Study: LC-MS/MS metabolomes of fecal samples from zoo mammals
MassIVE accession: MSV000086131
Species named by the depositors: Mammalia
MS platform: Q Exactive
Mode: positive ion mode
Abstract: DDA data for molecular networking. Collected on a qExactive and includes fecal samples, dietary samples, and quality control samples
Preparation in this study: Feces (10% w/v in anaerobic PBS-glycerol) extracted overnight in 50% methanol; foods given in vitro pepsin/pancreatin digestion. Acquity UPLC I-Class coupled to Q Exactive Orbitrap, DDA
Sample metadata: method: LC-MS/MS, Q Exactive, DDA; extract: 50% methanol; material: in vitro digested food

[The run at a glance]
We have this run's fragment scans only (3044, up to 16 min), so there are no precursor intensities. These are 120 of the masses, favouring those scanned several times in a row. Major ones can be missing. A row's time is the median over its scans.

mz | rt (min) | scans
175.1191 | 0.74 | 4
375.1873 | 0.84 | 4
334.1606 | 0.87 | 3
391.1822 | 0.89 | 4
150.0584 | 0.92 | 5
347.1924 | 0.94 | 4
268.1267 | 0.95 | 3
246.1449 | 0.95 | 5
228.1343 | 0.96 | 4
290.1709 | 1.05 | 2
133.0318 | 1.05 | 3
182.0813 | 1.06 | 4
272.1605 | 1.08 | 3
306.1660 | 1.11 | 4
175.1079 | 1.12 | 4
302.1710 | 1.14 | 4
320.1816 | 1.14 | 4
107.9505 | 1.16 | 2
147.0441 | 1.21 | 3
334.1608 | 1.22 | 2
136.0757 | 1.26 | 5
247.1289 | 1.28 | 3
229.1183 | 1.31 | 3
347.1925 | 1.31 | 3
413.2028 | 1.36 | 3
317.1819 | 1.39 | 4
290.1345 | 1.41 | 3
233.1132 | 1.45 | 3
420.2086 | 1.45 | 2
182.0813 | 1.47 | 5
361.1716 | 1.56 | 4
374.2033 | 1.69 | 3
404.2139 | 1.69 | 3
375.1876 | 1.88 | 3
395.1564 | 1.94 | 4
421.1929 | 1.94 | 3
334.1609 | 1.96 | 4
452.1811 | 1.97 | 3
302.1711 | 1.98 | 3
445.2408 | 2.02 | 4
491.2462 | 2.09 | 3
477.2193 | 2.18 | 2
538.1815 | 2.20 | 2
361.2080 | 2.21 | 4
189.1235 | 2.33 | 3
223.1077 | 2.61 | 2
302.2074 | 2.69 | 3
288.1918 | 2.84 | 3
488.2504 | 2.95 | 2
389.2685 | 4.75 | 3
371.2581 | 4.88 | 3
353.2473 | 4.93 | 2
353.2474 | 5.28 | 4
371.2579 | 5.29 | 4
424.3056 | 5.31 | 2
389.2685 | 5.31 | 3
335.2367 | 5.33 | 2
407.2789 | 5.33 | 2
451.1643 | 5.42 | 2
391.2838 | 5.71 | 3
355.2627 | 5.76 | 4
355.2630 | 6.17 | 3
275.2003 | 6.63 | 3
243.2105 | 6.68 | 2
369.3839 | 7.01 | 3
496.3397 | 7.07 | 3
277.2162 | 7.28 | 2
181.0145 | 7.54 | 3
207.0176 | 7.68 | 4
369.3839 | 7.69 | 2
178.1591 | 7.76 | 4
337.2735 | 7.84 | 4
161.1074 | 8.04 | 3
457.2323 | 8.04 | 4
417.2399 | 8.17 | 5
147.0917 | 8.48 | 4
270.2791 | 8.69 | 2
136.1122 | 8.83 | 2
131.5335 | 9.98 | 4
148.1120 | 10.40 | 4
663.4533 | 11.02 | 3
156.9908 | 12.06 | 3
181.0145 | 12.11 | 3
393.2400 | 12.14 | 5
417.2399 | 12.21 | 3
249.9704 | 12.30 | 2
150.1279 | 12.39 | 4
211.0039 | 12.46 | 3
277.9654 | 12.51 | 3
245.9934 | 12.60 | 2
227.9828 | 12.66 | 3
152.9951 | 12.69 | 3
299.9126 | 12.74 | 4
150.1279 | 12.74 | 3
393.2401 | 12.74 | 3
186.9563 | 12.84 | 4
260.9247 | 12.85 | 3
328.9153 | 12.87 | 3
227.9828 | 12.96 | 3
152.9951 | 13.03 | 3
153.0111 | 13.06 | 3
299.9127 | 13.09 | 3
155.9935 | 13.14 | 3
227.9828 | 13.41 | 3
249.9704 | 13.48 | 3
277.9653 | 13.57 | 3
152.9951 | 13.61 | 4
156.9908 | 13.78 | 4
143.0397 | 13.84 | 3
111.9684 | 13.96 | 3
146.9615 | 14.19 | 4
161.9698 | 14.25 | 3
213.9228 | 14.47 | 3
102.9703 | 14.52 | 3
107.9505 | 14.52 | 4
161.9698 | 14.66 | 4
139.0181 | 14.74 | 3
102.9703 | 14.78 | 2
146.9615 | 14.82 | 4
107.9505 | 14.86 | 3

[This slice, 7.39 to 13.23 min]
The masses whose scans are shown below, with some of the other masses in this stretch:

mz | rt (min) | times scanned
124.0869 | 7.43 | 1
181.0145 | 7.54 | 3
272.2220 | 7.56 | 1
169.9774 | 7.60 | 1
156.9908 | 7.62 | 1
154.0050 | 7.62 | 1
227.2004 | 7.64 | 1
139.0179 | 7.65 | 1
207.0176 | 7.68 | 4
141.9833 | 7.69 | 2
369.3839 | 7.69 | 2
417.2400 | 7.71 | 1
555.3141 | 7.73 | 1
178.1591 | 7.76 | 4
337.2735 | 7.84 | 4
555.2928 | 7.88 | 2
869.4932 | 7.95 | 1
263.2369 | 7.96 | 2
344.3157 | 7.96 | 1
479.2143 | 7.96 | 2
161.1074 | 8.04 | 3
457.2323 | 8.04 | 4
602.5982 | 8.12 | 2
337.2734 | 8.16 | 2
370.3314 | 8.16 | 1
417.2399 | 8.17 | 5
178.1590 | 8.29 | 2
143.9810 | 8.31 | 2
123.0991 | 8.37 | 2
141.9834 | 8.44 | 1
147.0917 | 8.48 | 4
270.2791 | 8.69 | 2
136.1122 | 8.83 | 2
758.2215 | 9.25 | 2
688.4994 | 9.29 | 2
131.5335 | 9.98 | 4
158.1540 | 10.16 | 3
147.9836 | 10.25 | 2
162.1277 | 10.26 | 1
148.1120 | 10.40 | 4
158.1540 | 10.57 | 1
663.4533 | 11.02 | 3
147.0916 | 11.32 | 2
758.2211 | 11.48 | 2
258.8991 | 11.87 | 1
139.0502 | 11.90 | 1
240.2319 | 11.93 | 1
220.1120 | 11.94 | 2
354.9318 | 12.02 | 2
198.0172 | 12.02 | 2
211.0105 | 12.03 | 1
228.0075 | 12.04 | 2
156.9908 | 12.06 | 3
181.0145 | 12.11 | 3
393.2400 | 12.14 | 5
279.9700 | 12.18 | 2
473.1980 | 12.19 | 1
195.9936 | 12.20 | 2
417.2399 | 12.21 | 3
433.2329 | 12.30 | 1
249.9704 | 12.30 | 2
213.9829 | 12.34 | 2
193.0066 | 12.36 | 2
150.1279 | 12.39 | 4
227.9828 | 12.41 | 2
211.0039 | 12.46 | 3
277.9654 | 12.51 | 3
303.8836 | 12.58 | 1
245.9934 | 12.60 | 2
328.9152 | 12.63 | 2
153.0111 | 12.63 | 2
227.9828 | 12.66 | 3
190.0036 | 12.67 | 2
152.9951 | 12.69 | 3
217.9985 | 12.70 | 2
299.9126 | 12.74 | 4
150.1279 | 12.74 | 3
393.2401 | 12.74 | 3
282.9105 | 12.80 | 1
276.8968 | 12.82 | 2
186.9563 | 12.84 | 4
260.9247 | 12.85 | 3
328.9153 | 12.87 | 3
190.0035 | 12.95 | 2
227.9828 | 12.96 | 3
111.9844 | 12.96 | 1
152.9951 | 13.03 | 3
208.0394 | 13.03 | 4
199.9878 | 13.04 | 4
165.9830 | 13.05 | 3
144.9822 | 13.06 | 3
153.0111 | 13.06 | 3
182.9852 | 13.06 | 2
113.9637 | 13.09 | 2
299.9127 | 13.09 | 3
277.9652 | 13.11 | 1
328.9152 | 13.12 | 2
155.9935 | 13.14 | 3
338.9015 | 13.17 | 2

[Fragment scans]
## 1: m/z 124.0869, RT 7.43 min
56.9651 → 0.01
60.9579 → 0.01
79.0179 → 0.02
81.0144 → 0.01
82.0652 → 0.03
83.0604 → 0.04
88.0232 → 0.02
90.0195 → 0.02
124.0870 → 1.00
The ion is C6H10N3+.

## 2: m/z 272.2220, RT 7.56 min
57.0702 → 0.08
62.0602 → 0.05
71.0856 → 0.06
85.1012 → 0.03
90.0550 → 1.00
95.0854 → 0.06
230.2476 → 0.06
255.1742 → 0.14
Tentatively the lipid FA 12:0 amide of alanine (C15H29NO3, [M+H]+).

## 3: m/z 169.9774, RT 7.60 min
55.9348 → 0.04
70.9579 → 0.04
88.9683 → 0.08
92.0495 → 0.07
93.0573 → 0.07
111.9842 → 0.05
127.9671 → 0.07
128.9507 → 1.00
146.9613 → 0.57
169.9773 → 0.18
Likely inorganic or metal-containing ion.

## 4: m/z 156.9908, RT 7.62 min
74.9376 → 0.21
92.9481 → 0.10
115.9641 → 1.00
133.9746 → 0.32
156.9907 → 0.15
Likely inorganic or metal-containing ion.

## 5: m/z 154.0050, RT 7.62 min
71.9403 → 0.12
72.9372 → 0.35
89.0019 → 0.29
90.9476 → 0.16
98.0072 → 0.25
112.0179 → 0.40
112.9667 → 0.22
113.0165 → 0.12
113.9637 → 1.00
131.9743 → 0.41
Reads as iron adduct ion (FeC4H11ONa+).

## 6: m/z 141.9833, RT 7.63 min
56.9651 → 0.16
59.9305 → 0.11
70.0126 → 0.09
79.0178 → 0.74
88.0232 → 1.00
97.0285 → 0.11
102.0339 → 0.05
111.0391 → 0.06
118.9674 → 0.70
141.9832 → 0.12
Likely inorganic or metal-containing ion. This scan alone may not settle the call.

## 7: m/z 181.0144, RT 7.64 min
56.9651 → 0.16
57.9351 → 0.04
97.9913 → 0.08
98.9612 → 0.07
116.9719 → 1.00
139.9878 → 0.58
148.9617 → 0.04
Likely inorganic or metal-containing ion.

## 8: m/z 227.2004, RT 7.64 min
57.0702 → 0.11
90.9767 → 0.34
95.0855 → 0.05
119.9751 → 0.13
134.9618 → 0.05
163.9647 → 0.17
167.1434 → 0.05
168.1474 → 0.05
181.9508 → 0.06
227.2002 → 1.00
The ion is C14H27O2+. This scan alone may not settle the call.

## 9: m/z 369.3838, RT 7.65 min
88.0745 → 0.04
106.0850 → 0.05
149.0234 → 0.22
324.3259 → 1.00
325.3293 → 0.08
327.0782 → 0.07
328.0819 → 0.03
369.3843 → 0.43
Likely Stearamidopropyl dimethylamine, CCCCCCCCCCCCCCCCCC(=O)NCCCN(C)C or a close isomer (C23H48N2O, [M+H]+). This scan alone may not settle the call.

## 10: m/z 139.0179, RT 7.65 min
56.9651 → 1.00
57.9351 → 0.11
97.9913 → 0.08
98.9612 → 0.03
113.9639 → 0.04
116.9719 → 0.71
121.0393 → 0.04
Likely inorganic or metal-containing ion.

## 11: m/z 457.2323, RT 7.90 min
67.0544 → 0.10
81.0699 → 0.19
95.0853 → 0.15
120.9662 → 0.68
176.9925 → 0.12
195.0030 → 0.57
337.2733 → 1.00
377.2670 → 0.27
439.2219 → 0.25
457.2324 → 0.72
The ion is C21H39NaO7P+.

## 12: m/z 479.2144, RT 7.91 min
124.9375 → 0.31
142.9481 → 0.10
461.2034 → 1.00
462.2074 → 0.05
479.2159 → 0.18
Candidate ion formulas, none certain: C22H41O5P2S+, score 0.08. Mass differences fit H2O to 461.2034.

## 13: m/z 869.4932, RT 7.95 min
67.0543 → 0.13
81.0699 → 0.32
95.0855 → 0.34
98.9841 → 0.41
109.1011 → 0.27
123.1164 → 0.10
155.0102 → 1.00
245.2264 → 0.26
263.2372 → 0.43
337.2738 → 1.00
Likely the lipid LPA 18:2 (C21H39O7P, [2M+H]+). This ion alone may not settle the call.

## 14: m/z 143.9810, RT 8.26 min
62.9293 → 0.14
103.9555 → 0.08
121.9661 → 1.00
Likely inorganic or metal-containing ion.

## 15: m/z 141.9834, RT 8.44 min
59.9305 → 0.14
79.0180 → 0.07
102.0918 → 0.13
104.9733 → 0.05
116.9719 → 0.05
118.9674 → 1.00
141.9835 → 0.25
Likely inorganic or metal-containing ion. This scan alone may not settle the call.

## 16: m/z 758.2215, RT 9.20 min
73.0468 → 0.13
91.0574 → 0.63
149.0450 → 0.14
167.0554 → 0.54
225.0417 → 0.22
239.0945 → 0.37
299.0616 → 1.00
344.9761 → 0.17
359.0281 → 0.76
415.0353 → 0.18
Likely siloxane background ion.

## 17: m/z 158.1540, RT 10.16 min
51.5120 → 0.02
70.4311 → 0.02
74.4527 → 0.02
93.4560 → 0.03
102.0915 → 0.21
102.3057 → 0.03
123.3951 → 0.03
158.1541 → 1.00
Likely formula C9H19NO ([M+H]+, ion C9H20NO+). This scan alone may not settle the call.
Candidates for C9H19NO [M+H]+, with the chance of each: N-tert-butyl-2,2-dimethylpropanamide, CC(C)(C)NC(=O)C(C)(C)C 0.11; 3-(tert-butylamino)pentan-2-one, CCC(NC(C)(C)C)C(C)=O 0.06; something else 0.83

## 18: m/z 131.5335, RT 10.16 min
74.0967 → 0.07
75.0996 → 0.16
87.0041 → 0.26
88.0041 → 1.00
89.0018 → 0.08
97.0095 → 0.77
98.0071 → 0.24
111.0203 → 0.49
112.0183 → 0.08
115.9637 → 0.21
Unknown.

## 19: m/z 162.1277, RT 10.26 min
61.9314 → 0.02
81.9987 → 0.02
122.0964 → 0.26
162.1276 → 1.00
Likely formula C11H15N ([M+H]+, ion C11H16N+).

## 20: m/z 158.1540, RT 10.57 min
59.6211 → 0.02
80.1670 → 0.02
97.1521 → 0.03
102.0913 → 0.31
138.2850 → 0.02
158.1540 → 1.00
Likely formula C9H19NO ([M+H]+, ion C9H20NO+). This scan alone may not settle the call.
Candidates for C9H19NO [M+H]+, with the chance of each: N-tert-butyl-2,2-dimethylpropanamide, CC(C)(C)NC(=O)C(C)(C)C 0.11; 3-(tert-butylamino)pentan-2-one, CCC(NC(C)(C)C)C(C)=O 0.04; 1-(tert-butylamino)pentan-2-one, CCCC(=O)CNC(C)(C)C 0.04; something else 0.81

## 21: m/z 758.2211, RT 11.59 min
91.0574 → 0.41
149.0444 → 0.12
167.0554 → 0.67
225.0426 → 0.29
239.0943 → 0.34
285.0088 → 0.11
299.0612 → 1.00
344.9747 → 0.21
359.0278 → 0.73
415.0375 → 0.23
Likely siloxane background ion.

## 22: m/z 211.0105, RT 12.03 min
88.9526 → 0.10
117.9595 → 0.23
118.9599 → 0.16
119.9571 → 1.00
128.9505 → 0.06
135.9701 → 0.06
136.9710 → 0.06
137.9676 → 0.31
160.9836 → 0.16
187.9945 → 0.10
Likely inorganic or metal-containing ion.

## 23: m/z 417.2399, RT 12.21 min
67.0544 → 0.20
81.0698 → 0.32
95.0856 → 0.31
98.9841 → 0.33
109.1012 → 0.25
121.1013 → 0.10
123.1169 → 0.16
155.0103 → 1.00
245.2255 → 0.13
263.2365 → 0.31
Tentative composition C21H38O6P+.
Candidates for C21H37O6P [M+H]+, with the chance of each: CPA(18:2(9Z,12Z)/0:0), CCCCCC=CCC=CCCCCCCCC(=O)OCC1COP(=O)(O)O1 0.26; something else 0.74

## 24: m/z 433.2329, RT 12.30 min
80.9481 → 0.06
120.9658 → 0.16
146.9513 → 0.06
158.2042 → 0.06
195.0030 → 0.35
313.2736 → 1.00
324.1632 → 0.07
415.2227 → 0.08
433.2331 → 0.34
Tentative composition C19H39NaO7P+.

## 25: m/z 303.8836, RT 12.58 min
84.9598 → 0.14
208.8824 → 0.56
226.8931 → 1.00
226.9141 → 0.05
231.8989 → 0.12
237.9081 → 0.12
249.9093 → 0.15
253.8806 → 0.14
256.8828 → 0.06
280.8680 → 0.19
Likely inorganic or metal-containing ion.

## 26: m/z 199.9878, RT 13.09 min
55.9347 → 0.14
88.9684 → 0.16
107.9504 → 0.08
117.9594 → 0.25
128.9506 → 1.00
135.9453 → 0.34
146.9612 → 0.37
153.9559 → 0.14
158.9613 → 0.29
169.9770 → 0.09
Likely inorganic or metal-containing ion.

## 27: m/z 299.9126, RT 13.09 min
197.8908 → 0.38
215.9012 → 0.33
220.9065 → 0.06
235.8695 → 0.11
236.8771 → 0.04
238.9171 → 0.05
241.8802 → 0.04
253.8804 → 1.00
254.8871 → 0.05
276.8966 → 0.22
Likely inorganic or metal-containing ion.

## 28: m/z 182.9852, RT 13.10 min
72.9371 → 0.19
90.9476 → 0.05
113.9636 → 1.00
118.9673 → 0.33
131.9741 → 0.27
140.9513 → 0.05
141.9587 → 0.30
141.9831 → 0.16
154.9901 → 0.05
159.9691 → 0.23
Likely inorganic or metal-containing ion.

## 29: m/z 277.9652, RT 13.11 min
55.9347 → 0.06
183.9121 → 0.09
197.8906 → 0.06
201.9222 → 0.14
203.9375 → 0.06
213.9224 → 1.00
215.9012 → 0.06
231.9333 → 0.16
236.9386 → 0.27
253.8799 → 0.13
Likely inorganic or metal-containing ion.

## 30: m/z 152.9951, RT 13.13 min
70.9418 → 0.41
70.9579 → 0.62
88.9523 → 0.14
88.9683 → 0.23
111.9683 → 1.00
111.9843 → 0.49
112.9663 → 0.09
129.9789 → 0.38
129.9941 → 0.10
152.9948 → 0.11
Likely inorganic or metal-containing ion.

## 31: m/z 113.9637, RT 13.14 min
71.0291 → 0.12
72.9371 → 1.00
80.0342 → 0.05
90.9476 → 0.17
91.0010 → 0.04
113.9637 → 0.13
Likely inorganic or metal-containing ion.

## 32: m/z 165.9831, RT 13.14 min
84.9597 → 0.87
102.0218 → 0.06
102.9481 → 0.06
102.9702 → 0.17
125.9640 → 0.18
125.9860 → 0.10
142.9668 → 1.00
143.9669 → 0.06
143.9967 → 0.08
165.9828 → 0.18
Likely inorganic or metal-containing ion.

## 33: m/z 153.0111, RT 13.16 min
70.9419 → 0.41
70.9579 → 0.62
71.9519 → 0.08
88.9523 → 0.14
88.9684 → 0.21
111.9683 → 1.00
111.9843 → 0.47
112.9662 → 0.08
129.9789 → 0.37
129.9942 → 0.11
Likely inorganic or metal-containing ion.

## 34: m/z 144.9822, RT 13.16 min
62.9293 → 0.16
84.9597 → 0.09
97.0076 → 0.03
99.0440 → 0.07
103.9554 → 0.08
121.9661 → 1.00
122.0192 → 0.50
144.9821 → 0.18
Likely inorganic or metal-containing ion.

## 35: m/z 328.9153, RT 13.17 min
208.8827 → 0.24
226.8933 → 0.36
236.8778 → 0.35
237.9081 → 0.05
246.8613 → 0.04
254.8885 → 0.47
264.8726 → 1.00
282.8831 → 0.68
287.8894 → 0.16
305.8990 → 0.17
Likely inorganic or metal-containing ion.

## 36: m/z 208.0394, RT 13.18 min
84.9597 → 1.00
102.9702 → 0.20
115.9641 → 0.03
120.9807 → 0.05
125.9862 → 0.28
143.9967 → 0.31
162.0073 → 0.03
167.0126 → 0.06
Reads as calcium adduct ion (CaC7H10N3O2+).

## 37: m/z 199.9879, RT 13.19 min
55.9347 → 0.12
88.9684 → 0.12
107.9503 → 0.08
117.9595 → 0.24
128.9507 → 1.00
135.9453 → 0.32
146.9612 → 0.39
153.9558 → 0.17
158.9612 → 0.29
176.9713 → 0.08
Likely inorganic or metal-containing ion.

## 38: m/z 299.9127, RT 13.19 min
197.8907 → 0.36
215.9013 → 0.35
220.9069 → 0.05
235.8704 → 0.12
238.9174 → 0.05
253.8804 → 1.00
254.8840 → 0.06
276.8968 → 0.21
Likely inorganic or metal-containing ion.

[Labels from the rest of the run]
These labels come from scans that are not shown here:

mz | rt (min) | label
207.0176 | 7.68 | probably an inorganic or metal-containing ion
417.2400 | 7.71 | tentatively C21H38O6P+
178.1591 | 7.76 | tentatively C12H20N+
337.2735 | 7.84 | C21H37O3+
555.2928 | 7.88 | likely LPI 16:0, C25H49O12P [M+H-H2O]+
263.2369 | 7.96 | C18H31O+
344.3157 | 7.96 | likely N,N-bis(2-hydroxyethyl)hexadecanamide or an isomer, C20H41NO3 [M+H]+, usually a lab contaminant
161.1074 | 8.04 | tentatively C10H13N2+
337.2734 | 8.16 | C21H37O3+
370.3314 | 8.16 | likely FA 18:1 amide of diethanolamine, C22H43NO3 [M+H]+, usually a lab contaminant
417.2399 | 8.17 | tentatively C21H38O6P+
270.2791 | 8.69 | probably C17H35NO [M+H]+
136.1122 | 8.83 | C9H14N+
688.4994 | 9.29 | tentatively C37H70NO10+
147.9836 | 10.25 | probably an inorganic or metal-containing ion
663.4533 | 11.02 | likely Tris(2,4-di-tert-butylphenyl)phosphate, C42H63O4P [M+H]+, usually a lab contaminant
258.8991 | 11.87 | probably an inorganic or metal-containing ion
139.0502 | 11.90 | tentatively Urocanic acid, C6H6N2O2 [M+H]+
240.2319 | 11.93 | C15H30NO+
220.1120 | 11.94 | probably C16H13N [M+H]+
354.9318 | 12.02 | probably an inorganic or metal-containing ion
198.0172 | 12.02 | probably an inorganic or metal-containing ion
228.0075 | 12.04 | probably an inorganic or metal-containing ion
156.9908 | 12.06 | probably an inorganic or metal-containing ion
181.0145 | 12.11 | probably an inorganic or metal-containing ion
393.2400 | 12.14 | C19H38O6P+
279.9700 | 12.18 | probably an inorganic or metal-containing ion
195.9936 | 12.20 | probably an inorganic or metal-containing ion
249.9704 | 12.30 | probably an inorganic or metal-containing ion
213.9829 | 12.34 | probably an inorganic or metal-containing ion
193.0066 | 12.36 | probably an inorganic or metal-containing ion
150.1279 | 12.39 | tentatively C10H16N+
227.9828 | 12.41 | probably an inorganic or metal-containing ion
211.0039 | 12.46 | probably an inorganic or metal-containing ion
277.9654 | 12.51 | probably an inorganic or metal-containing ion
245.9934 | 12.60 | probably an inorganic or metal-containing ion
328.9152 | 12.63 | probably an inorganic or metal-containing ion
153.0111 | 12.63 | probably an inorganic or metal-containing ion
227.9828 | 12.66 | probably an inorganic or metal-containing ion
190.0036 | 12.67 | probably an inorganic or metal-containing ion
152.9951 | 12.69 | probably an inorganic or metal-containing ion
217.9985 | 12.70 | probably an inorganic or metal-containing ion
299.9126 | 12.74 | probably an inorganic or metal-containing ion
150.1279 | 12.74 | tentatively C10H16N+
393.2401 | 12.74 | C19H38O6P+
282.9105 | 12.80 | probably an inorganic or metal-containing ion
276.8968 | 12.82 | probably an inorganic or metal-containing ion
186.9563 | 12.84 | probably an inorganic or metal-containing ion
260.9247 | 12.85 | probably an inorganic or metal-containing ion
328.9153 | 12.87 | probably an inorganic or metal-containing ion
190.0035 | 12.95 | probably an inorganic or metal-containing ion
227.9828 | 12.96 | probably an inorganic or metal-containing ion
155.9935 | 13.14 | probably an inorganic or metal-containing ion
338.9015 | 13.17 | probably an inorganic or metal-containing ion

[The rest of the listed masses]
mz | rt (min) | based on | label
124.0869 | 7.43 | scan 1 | probably C6H10N3+
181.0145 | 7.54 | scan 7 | probably an inorganic or metal-containing ion
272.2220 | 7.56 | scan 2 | tentatively FA 12:0 amide of alanine, C15H29NO3 [M+H]+
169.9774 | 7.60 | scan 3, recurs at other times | probably an inorganic or metal-containing ion (perhaps background, or a peak's tail)
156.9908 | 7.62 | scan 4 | probably an inorganic or metal-containing ion
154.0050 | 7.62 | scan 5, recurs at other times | probably an iron adduct ion (perhaps background, or a peak's tail)
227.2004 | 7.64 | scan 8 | probably C14H27O2+
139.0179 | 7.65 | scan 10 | probably an inorganic or metal-containing ion
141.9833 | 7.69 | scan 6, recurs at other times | probably an inorganic or metal-containing ion (perhaps background, or a peak's tail)
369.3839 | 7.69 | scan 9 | likely Stearamidopropyl dimethylamine or an isomer, C23H48N2O [M+H]+, usually a lab contaminant
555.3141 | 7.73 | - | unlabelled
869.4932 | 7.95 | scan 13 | likely LPA 18:2, C21H39O7P [2M+H]+
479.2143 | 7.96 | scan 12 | unlabelled
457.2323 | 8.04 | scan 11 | probably C21H39NaO7P+
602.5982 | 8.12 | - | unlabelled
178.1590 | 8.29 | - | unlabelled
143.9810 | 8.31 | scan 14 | probably an inorganic or metal-containing ion
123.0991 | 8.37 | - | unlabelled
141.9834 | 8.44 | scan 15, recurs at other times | probably an inorganic or metal-containing ion (perhaps background, or a peak's tail)
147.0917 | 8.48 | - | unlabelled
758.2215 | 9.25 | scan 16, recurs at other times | probably a siloxane background ion (perhaps background, or a peak's tail)
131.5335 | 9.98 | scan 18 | unlabelled
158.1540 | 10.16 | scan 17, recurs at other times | probably C9H19NO [M+H]+ (perhaps background, or a peak's tail)
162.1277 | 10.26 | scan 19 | probably C11H15N [M+H]+
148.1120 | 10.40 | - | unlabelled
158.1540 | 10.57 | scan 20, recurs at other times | probably C9H19NO [M+H]+ (perhaps background, or a peak's tail)
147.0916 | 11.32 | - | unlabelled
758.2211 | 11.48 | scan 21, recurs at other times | probably a siloxane background ion (perhaps background, or a peak's tail)
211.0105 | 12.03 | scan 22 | probably an inorganic or metal-containing ion
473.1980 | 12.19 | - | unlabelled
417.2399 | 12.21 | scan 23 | tentatively C21H38O6P+
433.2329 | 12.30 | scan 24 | tentatively C19H39NaO7P+
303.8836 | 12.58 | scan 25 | probably an inorganic or metal-containing ion
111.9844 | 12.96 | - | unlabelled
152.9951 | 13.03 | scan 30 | probably an inorganic or metal-containing ion
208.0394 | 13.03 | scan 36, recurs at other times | probably a calcium adduct ion (perhaps background, or a peak's tail)
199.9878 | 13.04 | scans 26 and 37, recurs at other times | probably an inorganic or metal-containing ion (perhaps background, or a peak's tail)
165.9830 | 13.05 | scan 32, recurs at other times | probably an inorganic or metal-containing ion (perhaps background, or a peak's tail)
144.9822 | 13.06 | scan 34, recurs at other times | probably an inorganic or metal-containing ion (perhaps background, or a peak's tail)
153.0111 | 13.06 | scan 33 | probably an inorganic or metal-containing ion
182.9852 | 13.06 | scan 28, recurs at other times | probably an inorganic or metal-containing ion (perhaps background, or a peak's tail)
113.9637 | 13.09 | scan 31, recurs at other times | probably an inorganic or metal-containing ion (perhaps background, or a peak's tail)
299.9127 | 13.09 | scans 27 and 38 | probably an inorganic or metal-containing ion
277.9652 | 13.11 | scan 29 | probably an inorganic or metal-containing ion
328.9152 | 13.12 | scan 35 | probably an inorganic or metal-containing ion